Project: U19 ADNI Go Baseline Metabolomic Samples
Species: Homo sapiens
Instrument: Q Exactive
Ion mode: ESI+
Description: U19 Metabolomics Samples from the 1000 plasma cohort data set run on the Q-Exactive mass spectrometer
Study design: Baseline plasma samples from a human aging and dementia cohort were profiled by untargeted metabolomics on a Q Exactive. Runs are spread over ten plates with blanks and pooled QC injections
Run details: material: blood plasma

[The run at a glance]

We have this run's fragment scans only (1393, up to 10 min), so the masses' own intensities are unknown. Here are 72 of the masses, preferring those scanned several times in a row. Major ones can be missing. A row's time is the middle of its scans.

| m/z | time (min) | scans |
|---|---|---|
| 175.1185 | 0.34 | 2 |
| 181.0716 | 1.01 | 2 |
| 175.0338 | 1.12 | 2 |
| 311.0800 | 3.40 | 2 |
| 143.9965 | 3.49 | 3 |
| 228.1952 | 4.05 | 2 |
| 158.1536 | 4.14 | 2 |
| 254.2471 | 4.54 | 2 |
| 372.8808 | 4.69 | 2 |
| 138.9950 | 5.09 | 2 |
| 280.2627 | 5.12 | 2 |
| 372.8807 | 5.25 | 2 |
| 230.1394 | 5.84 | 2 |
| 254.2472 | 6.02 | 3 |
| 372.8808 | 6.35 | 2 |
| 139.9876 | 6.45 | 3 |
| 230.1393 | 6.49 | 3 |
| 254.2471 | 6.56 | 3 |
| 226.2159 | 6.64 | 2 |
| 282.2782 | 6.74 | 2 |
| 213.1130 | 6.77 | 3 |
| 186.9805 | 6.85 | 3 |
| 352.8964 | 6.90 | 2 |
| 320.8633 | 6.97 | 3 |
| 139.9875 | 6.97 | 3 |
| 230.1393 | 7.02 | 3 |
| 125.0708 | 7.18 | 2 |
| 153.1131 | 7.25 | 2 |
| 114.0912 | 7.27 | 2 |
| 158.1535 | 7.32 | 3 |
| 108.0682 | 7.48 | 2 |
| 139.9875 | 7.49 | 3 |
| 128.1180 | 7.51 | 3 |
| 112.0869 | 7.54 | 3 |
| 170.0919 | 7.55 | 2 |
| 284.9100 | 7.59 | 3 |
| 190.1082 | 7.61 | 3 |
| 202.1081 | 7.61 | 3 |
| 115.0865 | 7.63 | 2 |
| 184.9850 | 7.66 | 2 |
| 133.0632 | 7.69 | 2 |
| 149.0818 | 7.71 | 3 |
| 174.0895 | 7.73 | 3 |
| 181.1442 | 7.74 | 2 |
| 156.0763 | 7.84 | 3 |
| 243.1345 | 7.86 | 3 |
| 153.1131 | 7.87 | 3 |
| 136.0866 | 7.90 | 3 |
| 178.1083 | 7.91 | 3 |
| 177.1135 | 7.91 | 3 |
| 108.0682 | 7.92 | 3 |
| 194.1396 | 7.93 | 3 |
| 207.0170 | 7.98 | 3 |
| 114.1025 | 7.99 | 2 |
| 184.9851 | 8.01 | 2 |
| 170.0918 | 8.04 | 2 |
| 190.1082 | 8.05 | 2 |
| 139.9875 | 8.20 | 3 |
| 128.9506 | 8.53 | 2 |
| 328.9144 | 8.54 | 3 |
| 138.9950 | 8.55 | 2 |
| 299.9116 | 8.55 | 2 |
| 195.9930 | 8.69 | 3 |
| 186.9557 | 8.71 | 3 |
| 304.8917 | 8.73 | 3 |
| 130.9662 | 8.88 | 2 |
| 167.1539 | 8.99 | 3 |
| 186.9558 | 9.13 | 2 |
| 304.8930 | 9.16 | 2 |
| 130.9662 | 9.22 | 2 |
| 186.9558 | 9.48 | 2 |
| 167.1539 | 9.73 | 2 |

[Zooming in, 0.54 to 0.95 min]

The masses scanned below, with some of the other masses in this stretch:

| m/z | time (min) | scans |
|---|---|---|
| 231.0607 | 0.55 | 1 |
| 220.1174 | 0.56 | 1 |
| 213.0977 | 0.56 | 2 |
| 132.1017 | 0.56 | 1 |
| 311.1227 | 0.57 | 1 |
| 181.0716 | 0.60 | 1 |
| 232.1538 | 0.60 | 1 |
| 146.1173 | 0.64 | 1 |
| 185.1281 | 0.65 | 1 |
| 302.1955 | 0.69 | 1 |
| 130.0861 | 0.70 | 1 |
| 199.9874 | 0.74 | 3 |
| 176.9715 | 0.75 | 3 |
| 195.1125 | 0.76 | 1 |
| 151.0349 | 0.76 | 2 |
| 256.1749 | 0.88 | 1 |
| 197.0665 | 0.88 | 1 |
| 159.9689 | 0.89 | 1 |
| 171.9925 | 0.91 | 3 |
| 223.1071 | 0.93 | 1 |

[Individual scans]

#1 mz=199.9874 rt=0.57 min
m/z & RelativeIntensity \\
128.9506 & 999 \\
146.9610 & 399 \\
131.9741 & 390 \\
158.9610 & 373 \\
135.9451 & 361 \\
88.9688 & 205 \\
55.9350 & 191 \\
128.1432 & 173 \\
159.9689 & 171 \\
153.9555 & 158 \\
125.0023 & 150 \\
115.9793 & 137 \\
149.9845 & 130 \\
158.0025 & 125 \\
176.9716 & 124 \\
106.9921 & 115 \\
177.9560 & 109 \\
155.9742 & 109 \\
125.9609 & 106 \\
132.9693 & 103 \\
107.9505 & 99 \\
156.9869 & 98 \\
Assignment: Reads as inorganic or metal-containing ion.

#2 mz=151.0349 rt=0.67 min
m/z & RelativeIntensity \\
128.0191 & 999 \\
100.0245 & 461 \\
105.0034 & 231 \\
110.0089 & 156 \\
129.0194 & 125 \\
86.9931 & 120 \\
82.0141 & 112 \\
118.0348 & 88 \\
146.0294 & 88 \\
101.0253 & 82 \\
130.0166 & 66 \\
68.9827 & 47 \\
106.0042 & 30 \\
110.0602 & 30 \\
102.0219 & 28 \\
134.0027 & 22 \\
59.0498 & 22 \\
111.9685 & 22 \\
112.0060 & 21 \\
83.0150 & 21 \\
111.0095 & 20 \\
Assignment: Reads as magnesium adduct ion (MgC5H7N2O2+).

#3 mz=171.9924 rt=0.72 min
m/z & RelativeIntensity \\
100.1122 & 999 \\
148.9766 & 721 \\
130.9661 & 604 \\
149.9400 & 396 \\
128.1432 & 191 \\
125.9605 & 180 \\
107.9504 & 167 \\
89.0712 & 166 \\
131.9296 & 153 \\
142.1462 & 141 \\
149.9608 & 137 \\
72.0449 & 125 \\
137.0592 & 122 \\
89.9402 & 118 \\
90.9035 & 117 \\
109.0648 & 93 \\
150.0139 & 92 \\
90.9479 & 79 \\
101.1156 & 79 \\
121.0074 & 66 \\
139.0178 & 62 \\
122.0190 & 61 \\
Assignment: Reads as inorganic or metal-containing ion.

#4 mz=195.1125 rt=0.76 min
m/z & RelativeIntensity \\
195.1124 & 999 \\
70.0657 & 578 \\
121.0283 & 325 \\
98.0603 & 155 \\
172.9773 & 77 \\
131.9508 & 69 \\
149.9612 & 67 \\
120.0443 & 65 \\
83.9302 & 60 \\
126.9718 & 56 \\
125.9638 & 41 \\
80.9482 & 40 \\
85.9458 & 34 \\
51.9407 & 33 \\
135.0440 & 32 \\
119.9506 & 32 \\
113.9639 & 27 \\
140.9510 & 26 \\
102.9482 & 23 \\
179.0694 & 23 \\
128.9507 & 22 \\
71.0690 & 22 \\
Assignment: Ion formula probably C10H15N2O2+.
Peak formulas, by exact mass:
  m/z 195.1124 C10H15N2O2+ (precursor)
  m/z 135.0440 C8H7O2+ (loss of C2H8N2)
  m/z 121.0283 C7H5O2+ (loss of C3H10N2)
  m/z 120.0443 C7H6NO+ (loss of C3H9NO)
  m/z 98.0603 C5H8NO+ (loss of C5H7NO)
  m/z 70.0657 C4H8N+
Structure candidates for C10H14N2O2 [M+H]+, most likely first:
  O=C1C2CCCN2C(=O)C2CCCN12 (0.40)
  not listed (0.60)

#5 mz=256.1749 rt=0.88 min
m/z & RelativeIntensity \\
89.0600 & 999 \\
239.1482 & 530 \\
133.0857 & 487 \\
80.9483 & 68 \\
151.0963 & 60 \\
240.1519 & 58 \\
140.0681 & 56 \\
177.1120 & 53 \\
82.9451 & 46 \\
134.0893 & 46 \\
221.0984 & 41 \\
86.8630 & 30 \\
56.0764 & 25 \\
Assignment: Likely pentaethylene glycol, OCCOCCOCCOCCOCCO (C10H22O6, [M+NH4]+). Likely class: Organooxygen compounds.
Peak formulas, by exact mass:
  m/z 239.1482 C10H23O6+ (loss of NH3)
  m/z 177.1120 C8H17O4+
  m/z 151.0963 C6H15O4+
  m/z 133.0857 C6H13O3+
  m/z 89.0600 C4H9O2+
Structure candidates for C10H22O6 [M+NH4]+, most likely first:
  pentaethylene glycol, OCCOCCOCCOCCOCCO (0.90)
  not listed (0.10)

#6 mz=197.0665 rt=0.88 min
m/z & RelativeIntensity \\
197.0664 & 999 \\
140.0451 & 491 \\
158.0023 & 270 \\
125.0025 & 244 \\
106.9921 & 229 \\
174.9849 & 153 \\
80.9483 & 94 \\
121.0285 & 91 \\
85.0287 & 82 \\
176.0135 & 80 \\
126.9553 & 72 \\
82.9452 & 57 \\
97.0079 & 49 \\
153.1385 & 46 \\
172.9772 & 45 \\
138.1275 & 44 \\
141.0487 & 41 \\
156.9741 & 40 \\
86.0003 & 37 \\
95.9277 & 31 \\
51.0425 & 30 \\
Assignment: C7H9N4O3+; most likely C7H8N4O3 as [M+H]+. No structure assigned.

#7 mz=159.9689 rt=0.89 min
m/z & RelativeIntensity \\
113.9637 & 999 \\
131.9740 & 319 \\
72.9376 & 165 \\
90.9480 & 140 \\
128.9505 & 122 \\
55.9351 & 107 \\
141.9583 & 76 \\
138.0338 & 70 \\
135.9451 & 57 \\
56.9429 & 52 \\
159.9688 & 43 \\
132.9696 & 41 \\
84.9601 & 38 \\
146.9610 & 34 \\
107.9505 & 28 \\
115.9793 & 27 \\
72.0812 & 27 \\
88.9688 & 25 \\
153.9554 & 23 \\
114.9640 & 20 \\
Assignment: Reads as inorganic or metal-containing ion.

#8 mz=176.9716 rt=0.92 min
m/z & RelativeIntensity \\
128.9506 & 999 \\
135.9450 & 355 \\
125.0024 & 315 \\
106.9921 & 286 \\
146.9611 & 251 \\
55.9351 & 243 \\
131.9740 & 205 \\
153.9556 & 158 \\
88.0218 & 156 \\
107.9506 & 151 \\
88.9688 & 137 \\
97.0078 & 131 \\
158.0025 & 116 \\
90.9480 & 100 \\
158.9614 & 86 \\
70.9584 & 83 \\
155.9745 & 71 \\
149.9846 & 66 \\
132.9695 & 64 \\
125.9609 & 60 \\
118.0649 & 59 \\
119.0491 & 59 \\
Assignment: Reads as inorganic or metal-containing ion.

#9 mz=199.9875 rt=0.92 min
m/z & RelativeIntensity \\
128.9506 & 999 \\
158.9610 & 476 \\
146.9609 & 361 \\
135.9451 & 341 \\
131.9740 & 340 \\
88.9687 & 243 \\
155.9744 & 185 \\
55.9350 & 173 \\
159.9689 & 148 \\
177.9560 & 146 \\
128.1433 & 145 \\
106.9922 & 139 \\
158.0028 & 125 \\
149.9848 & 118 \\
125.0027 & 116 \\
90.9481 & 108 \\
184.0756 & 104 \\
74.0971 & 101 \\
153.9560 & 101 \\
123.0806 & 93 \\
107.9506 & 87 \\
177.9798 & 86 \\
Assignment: Reads as inorganic or metal-containing ion.

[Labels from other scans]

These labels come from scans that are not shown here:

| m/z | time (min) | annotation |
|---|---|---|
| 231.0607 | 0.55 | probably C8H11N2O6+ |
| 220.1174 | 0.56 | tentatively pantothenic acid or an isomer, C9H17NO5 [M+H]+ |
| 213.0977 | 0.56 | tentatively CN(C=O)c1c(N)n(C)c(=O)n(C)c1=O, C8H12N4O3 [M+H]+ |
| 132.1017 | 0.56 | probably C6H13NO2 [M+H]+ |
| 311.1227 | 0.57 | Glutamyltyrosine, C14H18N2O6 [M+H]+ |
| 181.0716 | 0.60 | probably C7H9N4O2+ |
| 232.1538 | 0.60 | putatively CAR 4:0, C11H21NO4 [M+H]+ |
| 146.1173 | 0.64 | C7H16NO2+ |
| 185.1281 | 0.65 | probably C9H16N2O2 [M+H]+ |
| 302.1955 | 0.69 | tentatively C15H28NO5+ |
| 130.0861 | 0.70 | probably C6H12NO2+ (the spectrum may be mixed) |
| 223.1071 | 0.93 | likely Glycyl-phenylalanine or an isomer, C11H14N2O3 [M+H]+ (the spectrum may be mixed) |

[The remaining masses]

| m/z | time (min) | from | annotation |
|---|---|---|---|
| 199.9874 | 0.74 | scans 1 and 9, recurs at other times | probably an inorganic or metal-containing ion (perhaps background, or a peak's tail) |
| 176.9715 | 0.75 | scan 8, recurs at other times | probably an inorganic or metal-containing ion (perhaps background, or a peak's tail) |
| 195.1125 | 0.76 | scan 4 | tentatively C10H15N2O2+ |
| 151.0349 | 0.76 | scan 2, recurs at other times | probably a magnesium adduct ion (perhaps background, or a peak's tail) |
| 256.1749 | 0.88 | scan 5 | likely pentaethylene glycol, C10H22O6 [M+NH4]+, usually a lab contaminant |
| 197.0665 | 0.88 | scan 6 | probably C7H8N4O3 [M+H]+ |
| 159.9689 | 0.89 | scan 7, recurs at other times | probably an inorganic or metal-containing ion (perhaps background, or a peak's tail) |
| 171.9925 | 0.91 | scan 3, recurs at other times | probably an inorganic or metal-containing ion (perhaps background, or a peak's tail) |